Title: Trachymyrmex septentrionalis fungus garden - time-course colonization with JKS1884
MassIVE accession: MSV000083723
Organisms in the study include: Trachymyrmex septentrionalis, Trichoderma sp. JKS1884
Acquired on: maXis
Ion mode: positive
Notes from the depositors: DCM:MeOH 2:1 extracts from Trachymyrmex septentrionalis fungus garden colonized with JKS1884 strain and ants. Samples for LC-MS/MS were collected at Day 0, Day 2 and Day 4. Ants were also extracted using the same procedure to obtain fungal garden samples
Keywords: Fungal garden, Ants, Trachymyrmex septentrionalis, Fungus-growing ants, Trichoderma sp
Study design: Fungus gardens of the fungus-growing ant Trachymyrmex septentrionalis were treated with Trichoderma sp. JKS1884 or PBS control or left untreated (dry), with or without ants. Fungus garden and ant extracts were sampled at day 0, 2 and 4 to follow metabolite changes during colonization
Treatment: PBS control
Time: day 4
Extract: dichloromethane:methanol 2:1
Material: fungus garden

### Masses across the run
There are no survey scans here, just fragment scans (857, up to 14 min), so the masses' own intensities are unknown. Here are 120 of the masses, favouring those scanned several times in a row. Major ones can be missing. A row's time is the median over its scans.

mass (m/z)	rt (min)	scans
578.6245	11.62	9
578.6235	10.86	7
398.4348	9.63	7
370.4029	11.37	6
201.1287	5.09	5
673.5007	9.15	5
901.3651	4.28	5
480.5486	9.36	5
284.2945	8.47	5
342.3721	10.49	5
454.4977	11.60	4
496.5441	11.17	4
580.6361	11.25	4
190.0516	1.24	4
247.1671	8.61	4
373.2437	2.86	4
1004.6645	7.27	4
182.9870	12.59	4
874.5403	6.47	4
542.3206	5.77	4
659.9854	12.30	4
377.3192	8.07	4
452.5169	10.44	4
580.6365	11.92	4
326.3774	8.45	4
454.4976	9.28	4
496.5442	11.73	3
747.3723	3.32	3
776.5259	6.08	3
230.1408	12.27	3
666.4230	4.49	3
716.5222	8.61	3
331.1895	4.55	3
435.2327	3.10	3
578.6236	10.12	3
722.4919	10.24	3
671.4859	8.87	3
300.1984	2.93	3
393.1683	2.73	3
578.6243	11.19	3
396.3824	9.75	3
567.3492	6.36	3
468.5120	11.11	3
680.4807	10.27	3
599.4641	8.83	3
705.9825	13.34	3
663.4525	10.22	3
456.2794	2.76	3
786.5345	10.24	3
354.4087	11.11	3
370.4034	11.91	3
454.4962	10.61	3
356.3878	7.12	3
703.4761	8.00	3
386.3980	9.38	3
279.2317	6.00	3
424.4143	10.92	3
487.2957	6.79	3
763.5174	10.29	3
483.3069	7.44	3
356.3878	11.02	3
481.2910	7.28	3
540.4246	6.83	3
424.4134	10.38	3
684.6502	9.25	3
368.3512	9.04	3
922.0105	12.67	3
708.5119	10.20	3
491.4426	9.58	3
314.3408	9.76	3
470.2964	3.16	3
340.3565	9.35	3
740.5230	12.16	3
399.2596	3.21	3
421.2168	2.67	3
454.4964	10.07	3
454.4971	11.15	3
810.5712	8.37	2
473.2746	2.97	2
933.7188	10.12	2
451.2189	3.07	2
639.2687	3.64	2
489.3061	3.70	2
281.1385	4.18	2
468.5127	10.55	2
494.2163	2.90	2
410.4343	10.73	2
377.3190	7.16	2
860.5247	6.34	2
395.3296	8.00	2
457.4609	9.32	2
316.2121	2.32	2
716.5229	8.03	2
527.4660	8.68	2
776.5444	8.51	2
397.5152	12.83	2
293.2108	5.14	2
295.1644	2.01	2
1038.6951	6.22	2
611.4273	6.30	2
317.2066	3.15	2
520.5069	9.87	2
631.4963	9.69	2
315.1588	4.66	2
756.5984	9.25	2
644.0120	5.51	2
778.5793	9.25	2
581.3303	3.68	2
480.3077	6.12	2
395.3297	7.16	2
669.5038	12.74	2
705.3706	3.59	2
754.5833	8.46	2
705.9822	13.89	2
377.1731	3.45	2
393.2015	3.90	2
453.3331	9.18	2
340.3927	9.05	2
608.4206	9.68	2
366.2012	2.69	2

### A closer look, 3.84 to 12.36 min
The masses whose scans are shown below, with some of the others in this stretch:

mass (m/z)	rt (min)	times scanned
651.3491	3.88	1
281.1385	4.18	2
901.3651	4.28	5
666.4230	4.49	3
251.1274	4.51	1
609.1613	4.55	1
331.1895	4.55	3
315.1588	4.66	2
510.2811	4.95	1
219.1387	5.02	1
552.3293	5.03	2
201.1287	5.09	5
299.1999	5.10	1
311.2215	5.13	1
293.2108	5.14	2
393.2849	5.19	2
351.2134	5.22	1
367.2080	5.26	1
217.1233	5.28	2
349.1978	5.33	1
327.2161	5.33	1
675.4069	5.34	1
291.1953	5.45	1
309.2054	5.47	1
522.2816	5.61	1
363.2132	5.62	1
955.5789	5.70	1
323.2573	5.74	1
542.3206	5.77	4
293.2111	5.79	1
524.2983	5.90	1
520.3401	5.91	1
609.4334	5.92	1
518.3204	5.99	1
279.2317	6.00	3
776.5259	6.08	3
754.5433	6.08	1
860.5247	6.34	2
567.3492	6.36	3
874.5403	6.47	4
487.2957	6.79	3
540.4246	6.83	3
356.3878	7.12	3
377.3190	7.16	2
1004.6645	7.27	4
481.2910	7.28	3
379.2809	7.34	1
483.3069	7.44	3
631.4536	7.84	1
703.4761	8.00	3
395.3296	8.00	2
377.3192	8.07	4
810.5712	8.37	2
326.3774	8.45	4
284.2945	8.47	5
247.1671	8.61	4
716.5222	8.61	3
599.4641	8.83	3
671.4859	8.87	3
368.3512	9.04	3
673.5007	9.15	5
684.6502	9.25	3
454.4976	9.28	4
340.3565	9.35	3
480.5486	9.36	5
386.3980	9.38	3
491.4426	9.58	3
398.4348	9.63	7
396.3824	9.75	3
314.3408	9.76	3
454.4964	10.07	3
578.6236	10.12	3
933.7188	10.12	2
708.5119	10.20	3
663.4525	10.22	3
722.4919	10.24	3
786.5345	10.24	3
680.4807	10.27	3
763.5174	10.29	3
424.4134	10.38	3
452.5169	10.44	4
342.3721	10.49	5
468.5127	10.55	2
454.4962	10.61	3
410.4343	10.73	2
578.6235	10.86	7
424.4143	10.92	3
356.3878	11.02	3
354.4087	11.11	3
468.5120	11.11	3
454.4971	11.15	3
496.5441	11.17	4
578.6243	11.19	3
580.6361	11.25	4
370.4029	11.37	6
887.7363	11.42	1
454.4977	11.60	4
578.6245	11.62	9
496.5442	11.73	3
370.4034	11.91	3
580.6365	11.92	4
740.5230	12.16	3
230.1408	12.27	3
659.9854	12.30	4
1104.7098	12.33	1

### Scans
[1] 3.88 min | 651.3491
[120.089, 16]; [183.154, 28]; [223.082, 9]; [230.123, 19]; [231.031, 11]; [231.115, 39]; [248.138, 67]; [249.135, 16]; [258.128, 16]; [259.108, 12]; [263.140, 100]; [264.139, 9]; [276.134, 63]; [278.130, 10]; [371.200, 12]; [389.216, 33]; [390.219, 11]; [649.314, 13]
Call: Ion C34H47N6O7+, likely [M+H]+ of C34H46N6O7; structure open. Class: Polypeptides. A better scan would help confirm this.
Peak assignments: 389.216: C15H29N6O6+; 278.130: C17H16N3O+; 264.139: C18H18NO+; 263.140: C14H19N2O3+; 259.108: C14H15N2O3+; 258.128: C19H16N+; 231.115: C13H15N2O2+; 223.082: C8H15O7+

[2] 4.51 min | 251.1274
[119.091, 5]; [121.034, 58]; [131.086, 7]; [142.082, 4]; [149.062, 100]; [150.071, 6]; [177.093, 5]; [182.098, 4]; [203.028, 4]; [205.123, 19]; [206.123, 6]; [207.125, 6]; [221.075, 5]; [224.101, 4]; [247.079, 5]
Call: Mass differences fit CH2O2 to 205.123. By mass alone: 131.086 C10H11+. No confident formula. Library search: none.

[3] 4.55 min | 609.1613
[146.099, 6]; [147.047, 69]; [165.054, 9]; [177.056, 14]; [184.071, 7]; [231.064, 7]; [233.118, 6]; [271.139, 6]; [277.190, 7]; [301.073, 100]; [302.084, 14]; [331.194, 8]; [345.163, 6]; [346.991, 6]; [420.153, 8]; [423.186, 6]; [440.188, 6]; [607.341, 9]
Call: Ion formula probably C31H29O13+.
Peak assignments: 346.991: C11H7O13+; 301.073: C16H13O6+; 233.118: C14H17O3+; 177.056: C10H9O3+
Ranked candidates for C31H28O13 [M+H]+: Hispidulin 7-(6''-E-p-Coumaroylglucoside), COc1c(OC2OC(COC(=O)C=Cc3ccc(O)cc3)C(O)C(O)C2O)cc2oc(-c3ccc(O)cc3)cc(=O)c2c1O 0.19; COc1cc(-c2oc3cc(=O)cc(O)c-3cc2OC2OC(COC(=O)C=Cc3ccc(O)cc3)C(O)C(O)C2O)ccc1O 0.03; none of these 0.78

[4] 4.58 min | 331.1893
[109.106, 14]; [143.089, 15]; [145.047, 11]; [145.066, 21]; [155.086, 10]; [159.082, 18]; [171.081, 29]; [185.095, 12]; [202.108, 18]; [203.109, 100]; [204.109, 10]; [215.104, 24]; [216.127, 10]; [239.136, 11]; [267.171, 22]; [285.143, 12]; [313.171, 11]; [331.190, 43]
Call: Tentatively 15-Hydroxy-7-oxodehydroabietic acid, CC(C)(O)c1ccc2c(c1)C(=O)CC1C(C)(C(=O)O)CCCC21C (C20H26O4, [M+H]+). Class: Prenol lipids.
Peak assignments: 331.190: C20H27O4+ precursor; 203.109: C13H15O2+; 171.081: C12H11O+; 159.082: C11H11O+; 155.086: C12H11+; 145.066: C10H9O+
Ranked candidates for C20H26O4 [M+H]+: 15-Hydroxy-7-oxodehydroabietic acid, CC(C)(O)c1ccc2c(c1)C(=O)CC1C(C)(C(=O)O)CCCC21C 0.52; CC(C)c1c(O)ccc2c1C(=O)CC1C(C)(C(=O)O)CCCC21C 0.03; none of these 0.45

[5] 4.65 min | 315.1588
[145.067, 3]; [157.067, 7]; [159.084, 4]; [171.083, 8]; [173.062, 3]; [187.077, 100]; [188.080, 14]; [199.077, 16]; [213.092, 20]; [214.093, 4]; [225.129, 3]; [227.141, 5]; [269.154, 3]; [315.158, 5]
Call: Tentatively CC(=O)c1ccc2c(c1)C(=O)CC1C(C)(C(=O)O)CCCC21C (C19H22O4, [M+H]+). Class: Prenol lipids.
Peak assignments: 315.158: C19H23O4+ precursor; 213.092: C14H13O2+; 199.077: C13H11O2+; 187.077: C12H11O2+
Ranked candidates for C19H22O4 [M+H]+: CC(=O)c1ccc2c(c1)C(=O)CC1C(C)(C(=O)O)CCCC21C 0.60; none of these 0.40

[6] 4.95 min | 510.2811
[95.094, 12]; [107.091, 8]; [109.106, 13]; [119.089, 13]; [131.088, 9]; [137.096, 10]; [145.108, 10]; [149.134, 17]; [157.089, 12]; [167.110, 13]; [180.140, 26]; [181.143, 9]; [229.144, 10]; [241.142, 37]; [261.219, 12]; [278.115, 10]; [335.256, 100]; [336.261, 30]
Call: By mass alone: 149.134 C11H17+. No confident formula. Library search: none.

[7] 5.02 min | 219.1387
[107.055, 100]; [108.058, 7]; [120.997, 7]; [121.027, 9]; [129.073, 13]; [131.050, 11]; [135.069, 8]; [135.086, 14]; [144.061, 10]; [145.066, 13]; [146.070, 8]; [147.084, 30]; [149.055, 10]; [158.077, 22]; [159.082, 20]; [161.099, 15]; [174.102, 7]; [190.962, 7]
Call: Ion formula probably C14H19O2+. This ion alone may not settle the call. Much of the strong signal is not assigned to this ion.

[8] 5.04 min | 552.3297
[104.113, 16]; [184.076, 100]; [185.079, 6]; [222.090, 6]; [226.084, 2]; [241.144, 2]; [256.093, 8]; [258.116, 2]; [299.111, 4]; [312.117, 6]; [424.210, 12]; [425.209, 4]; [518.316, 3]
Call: Tentatively the lipid LPC 18:2;O2 (C26H50NO9P, [M+H]+).
Peak assignments: 424.210: C18H35NO8P+; 222.090: C8H17NO4P+; 184.076: C12H10NO+

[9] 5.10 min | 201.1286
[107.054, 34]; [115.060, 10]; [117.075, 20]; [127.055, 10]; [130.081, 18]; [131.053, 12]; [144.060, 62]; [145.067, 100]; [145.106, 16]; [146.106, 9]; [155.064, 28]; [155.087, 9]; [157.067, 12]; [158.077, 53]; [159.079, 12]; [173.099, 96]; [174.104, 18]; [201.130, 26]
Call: Mass differences fit C2H4 to 173.099, C4H8 to 145.067. By mass alone: 155.087 C12H11+, 127.055 C10H7+. No confident formula. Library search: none.

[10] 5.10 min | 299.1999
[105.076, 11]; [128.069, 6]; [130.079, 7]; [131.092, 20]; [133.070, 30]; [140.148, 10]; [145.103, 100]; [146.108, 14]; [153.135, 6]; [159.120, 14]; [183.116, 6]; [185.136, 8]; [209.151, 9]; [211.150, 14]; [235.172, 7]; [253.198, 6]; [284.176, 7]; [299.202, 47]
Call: Composition C20H27O2+; not identified further. A better scan would help confirm this. Much of the strong signal is not assigned to this ion.

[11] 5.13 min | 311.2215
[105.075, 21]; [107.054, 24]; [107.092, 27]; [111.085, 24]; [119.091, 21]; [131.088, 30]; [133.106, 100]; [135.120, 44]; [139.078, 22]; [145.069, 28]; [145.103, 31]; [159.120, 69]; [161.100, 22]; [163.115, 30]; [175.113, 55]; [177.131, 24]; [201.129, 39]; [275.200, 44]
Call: Composition C18H31O4+; not identified further. This ion alone may not settle the call. Much of the strong signal is not assigned to this ion.

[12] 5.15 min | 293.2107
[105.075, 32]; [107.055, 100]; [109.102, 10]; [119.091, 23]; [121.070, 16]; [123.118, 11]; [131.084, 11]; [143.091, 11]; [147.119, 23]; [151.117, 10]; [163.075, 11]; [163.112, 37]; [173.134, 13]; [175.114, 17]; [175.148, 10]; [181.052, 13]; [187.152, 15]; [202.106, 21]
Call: Ion formula probably C18H29O3+. Much of the strong signal is not assigned to this ion.

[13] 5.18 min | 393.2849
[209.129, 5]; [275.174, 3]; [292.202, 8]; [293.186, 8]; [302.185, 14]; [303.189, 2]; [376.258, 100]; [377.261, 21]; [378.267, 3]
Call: Ion formula probably C21H37N4O3+. This ion alone may not settle the call.

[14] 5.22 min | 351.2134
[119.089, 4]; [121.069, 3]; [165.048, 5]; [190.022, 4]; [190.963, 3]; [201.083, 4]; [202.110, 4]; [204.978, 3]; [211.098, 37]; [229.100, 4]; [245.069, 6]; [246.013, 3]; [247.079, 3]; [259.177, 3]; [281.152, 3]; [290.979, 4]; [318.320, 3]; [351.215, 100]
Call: Ion C18H32NaO5+, likely [M+Na]+ of C18H32O5; structure open. A better scan would help confirm this.
Peak assignments: 351.215: C18H32NaO5+ precursor; 211.098: C11H15O4+

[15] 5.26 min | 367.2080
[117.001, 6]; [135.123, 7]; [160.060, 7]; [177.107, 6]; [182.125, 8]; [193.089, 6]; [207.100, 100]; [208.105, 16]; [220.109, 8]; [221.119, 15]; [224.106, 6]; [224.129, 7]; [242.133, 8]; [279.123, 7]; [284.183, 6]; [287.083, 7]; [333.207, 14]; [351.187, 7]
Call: Tentatively the lipid FA 18:2;O4 (C18H32O6, [M+Na]+). A better scan would help confirm this.
Peak assignments: 279.123: C13H20NaO5+ loss of C5H12O; 207.100: C10H16NaO3+

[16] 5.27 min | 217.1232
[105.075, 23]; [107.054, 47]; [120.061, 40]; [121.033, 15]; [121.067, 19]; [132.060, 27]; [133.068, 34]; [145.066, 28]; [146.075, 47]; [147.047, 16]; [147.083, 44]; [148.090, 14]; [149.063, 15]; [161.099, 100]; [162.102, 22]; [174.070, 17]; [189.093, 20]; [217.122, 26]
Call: Ion formula probably C14H17O2+. A better scan would help confirm this. Much of the strong signal is not assigned to this ion.

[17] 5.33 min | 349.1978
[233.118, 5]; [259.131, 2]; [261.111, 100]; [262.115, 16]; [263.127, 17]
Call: Ion formula probably C18H30NaO5+. This ion alone may not settle the call.
Peak assignments: 263.127: C13H20NaO4+ loss of C5H10O; 261.111: C13H18NaO4+ loss of C5H12O

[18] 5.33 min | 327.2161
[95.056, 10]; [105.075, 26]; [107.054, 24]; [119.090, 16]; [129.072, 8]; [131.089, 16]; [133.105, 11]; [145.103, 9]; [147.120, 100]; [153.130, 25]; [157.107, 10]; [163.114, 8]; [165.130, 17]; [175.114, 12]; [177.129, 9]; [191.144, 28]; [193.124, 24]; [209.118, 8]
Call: Ion formula probably C18H31O5+. A better scan would help confirm this. Much of the strong signal is not assigned to this ion.

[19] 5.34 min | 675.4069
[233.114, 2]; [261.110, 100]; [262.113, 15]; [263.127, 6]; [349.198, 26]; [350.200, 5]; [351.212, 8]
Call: Ion formula probably C36H60NaO10+.
Peak assignments: 263.127: C13H20NaO4+; 261.110: C13H18NaO4+

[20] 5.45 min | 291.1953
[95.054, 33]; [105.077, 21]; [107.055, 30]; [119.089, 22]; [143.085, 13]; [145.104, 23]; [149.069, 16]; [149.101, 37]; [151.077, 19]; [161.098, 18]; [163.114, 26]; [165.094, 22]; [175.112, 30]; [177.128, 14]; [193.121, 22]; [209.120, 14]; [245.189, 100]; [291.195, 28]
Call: Composition C18H27O3+; not identified further. A better scan would help confirm this. Much of the strong signal is not assigned to this ion.

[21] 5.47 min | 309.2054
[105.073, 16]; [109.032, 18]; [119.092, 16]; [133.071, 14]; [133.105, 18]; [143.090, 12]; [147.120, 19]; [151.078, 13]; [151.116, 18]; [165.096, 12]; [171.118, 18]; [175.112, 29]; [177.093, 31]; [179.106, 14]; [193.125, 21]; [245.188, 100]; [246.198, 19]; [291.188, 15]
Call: Composition C18H29O4+; not identified further. A better scan would help confirm this. Much of the strong signal is not assigned to this ion.

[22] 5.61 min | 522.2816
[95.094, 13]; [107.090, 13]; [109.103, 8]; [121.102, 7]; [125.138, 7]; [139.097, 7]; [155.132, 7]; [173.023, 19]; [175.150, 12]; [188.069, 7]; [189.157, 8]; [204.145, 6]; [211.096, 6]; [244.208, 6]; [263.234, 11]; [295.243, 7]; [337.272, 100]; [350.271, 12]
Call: Ion formula probably C24H45NO9P+.

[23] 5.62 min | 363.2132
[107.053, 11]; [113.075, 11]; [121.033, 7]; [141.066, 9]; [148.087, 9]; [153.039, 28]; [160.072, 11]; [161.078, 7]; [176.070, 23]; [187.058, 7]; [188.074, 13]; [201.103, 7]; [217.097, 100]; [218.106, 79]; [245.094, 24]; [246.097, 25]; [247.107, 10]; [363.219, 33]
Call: By mass alone: 148.087 C8H10N3+, 141.066 C6H9N2O2+. No confident formula. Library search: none.

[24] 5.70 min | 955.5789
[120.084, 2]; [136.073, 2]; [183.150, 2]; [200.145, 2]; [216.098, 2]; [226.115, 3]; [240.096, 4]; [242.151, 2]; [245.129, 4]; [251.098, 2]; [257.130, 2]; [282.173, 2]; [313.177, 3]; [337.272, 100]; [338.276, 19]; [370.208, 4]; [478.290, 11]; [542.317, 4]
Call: Ion formula probably C46H89N2O14P2+.
Peak assignments: 337.272: C16H37N2O5+

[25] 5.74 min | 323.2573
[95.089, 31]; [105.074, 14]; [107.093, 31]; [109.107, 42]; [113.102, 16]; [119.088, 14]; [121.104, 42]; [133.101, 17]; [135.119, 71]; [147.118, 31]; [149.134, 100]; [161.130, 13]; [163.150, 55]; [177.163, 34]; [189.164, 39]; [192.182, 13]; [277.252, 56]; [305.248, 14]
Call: Composition C20H35O3+; not identified further. A better scan would help confirm this. Much of the strong signal is not assigned to this ion.

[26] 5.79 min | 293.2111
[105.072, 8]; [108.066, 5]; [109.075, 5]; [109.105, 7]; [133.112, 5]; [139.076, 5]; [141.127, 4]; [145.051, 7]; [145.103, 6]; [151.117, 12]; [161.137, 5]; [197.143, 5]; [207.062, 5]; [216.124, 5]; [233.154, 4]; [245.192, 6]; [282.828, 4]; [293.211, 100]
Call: Composition C18H29O3+; not identified further. A better scan would help confirm this.

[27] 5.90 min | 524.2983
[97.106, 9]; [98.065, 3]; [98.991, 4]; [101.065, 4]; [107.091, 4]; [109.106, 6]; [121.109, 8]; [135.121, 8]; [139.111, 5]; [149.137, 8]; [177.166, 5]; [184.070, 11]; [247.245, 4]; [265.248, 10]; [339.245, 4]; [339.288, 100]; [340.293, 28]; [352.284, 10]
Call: Composition C24H47NO9P+; not identified further. A better scan would help confirm this.

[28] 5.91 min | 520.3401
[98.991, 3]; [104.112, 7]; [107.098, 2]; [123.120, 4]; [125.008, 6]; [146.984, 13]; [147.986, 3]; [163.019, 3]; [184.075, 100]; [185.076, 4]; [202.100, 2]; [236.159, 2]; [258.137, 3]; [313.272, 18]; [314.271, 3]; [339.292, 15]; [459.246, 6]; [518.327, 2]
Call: Tentatively the lipid LPC 18:2 (C26H50NO7P, [M+H]+).
Peak assignments: 339.292: C21H39O3+; 184.075: C5H15NO4P+; 146.984: C4H4O4P+

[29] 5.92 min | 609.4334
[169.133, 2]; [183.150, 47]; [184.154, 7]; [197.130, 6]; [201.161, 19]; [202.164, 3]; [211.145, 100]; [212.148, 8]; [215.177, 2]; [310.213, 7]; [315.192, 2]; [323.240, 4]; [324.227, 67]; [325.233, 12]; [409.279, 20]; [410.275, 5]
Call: Ion C31H57N6O6+, likely [M+H]+ of C31H56N6O6; structure open.
Peak assignments: 409.279: C16H37N6O6+; 324.227: C12H30N5O5+; 211.145: C11H19N2O2+; 201.161: C10H21N2O2+; 197.130: C10H17N2O2+; 183.150: C10H19N2O+
Ranked candidates for C31H56N6O6 [M+H]+: CCC(C)C(NC(=O)C1CCCN1)C(=O)NC(CC(C)C)C(=O)NC(C)(C)C(=O)N1CCCC1C(=O)NC(CO)C(C)C 0.13; none of these 0.87

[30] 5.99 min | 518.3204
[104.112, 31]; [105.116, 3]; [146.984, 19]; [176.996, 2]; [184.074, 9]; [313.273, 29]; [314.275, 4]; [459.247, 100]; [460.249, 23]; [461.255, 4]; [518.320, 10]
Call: Composition C24H50NNaO7P+; not identified further. A better scan would help confirm this.

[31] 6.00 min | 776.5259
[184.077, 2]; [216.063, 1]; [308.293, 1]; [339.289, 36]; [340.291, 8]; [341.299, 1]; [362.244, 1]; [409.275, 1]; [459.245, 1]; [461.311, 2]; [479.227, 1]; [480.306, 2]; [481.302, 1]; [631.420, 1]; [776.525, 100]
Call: Tentatively Hypocrin NPDG C, CCCCCCCC(=O)NC(C)(C)C(=O)NCC(=O)NC(CC(C)C)C(=O)NC(C)(C)C(=O)NCC(=O)NC(C(=O)NC(CO)CC(C)C)C(C)CC or a related isomer (C38H71N7O8, [M+Na]+). This ion alone may not settle the call.
Peak assignments: 776.525: C38H71N7NaO8+ precursor; 184.077: C12H10NO+

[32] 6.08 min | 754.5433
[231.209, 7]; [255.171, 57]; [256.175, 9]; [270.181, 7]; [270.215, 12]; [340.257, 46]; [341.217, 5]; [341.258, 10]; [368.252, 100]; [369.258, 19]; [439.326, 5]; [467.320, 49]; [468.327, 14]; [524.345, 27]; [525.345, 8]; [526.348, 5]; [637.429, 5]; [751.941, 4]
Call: Appears at about the same time as scan 31, and together they fit one molecule, C38H71N7O8, as [M+Na]+ there and [M+H]+ here. Tentatively Hypocrin NPDG C, CCCCCCCC(=O)NC(C)(C)C(=O)NCC(=O)NC(CC(C)C)C(=O)NC(C)(C)C(=O)NCC(=O)NC(C(=O)NC(CO)CC(C)C)C(C)CC or a related isomer (C38H71N7O8, [M+H]+). Class: Polypeptides.
Peak assignments: 637.429: C32H57N6O7+; 467.320: C19H43N6O7+; 368.252: C14H34N5O6+; 341.258: C17H33N4O3+; 340.257: C13H34N5O5+; 255.171: C13H23N2O3+; 231.209: C12H27N2O2+

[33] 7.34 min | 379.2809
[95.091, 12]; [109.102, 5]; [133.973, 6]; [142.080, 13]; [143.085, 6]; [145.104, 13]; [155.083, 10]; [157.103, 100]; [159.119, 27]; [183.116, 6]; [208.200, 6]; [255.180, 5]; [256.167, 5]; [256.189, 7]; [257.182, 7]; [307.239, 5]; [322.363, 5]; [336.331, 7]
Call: Probably MG 18:1, C21H40O4, as [M+Na]+. This ion alone may not settle the call.
Peak assignments: 157.103: C12H13+; 109.102: C8H13+

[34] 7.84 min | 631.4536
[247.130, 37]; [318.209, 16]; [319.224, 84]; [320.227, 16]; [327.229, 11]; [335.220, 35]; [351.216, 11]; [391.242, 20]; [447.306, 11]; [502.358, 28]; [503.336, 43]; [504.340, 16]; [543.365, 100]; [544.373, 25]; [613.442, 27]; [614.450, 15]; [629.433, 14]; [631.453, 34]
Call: Formula candidates: C33H63N2O9+ 0.10. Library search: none.

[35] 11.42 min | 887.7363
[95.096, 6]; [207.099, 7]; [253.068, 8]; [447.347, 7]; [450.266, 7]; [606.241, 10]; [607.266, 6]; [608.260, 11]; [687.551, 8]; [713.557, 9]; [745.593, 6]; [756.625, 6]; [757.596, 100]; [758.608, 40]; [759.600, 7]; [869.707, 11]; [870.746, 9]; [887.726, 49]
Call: Ion formula probably C55H99O8+. This ion alone may not settle the call.

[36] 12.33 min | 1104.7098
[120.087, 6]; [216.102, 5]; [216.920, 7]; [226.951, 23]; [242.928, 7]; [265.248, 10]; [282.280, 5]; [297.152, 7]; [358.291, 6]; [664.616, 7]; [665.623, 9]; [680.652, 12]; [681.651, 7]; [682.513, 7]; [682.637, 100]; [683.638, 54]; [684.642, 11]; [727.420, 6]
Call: Tentatively MIPC-D (C24), CCCCCCCCCCCCCCCCCCCCCC(O)C(O)C(=O)NC(COP(=O)(O)OC1C(O)C(O)C(O)C(O)C1OC1OC(CO)C(O)C(O)C1O)C(O)C(O)CCCCCCCCCCCCCC or a related isomer (C54H106NO19P, [M+H]+). A better scan would help confirm this.
Peak assignments: 727.420: C34H63O16+; 682.637: C42H84NO5+; 682.513: C35H72NO11+; 282.280: C18H36NO+
Ranked candidates for C54H106NO19P [M+H]+: MIPC-D (C24), CCCCCCCCCCCCCCCCCCCCCC(O)C(O)C(=O)NC(COP(=O)(O)OC1C(O)C(O)C(O)C(O)C1OC1OC(CO)C(O)C(O)C1O)C(O)C(O)CCCCCCCCCCCCCC 0.17; none of these 0.83

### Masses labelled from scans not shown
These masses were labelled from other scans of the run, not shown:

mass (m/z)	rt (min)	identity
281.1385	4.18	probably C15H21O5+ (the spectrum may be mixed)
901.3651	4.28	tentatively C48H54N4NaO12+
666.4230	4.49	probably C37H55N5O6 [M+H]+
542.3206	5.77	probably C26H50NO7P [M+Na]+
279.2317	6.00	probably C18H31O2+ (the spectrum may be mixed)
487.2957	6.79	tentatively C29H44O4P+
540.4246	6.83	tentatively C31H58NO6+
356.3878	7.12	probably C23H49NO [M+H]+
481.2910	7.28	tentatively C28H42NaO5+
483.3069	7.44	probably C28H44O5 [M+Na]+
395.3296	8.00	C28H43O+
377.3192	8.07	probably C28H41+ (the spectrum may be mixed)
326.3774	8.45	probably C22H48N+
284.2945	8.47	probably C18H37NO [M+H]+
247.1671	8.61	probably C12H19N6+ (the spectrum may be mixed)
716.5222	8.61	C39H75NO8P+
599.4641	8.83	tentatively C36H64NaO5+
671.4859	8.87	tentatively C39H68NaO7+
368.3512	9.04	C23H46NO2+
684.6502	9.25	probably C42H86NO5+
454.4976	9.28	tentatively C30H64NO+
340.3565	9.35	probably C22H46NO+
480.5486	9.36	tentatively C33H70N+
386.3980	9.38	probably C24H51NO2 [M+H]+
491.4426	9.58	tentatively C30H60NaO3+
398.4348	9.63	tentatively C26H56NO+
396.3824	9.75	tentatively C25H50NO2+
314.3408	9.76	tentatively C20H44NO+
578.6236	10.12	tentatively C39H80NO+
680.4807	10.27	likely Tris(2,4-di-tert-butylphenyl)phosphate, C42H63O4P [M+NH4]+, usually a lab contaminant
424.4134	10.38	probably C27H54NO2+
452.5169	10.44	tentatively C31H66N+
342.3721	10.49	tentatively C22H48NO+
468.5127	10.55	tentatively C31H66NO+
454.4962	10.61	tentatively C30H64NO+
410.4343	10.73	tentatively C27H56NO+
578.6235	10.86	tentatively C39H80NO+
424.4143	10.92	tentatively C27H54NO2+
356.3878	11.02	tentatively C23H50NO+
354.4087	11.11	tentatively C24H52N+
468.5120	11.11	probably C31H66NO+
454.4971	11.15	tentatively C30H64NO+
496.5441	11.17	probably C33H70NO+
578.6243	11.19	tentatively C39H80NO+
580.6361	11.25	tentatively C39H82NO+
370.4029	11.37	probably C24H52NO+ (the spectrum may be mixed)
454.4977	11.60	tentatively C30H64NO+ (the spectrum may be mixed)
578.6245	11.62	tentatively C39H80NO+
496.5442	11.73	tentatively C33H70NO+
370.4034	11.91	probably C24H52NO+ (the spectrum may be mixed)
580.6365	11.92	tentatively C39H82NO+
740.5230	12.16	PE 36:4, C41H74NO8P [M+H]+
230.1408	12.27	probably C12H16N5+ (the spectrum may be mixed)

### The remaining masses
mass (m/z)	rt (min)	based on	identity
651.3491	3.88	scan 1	probably C34H46N6O7 [M+H]+
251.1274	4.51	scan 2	not assigned
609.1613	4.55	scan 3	tentatively C31H29O13+
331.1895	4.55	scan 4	tentatively 15-Hydroxy-7-oxodehydroabietic acid, C20H26O4 [M+H]+
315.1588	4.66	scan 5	tentatively CC(=O)c1ccc2c(c1)C(=O)CC1C(C)(C(=O)O)CCCC21C, C19H22O4 [M+H]+
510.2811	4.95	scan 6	not assigned
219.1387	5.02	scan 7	tentatively C14H19O2+ (the spectrum may be mixed)
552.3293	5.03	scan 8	tentatively LPC 18:2;O2, C26H50NO9P [M+H]+
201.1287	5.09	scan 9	not assigned
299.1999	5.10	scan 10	probably C20H27O2+ (the spectrum may be mixed)
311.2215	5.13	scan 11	probably C18H31O4+ (the spectrum may be mixed)
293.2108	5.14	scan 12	tentatively C18H29O3+ (the spectrum may be mixed)
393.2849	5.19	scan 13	tentatively C21H37N4O3+
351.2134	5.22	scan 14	probably C18H32O5 [M+Na]+
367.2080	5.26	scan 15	tentatively FA 18:2;O4, C18H32O6 [M+Na]+
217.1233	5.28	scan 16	tentatively C14H17O2+ (the spectrum may be mixed)
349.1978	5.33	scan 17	tentatively C18H30NaO5+
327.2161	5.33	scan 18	tentatively C18H31O5+ (the spectrum may be mixed)
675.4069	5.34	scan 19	tentatively C36H60NaO10+
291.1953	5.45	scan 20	probably C18H27O3+ (the spectrum may be mixed)
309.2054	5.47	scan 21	probably C18H29O4+ (the spectrum may be mixed)
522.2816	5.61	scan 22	tentatively C24H45NO9P+
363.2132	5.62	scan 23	not assigned
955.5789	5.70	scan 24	tentatively C46H89N2O14P2+
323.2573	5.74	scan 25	probably C20H35O3+ (the spectrum may be mixed)
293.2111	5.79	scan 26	probably C18H29O3+
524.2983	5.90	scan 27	probably C24H47NO9P+
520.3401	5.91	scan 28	tentatively LPC 18:2, C26H50NO7P [M+H]+
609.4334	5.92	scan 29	probably C31H56N6O6 [M+H]+
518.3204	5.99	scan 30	probably C24H50NNaO7P+
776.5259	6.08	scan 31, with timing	probably [M+Na]+ of the molecule that gives 754.5433 (tentatively Hypocrin NPDG C or an isomer)
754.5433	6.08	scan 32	tentatively Hypocrin NPDG C or an isomer, C38H71N7O8 [M+H]+
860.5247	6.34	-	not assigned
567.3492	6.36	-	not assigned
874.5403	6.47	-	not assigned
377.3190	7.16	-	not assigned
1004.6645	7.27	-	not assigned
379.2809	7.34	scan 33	likely MG 18:1, C21H40O4 [M+Na]+
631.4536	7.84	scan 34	not assigned
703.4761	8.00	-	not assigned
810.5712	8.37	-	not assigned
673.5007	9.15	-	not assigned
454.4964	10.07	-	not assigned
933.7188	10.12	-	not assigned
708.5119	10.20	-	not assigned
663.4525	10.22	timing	probably [M+H]+ of the molecule that gives 680.4807 (likely Tris(2,4-di-tert-butylphenyl)phosphate), usually a lab contaminant
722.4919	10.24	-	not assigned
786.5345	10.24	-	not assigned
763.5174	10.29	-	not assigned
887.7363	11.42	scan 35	tentatively C55H99O8+
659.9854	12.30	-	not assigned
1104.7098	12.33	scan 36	tentatively MIPC-D (C24) or an isomer, C54H106NO19P [M+H]+

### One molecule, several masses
- At 6.08 min, 2 masses probably come from one molecule, tentatively Hypocrin NPDG C or an isomer (C38H71N7O8): 754.5433 [M+H]+ and 776.5259 [M+Na]+.
- At 10.27 min, 2 masses probably come from one molecule, likely Tris(2,4-di-tert-butylphenyl)phosphate (C42H63O4P), usually a lab contaminant: 680.4807 [M+NH4]+ and 663.4525 [M+H]+.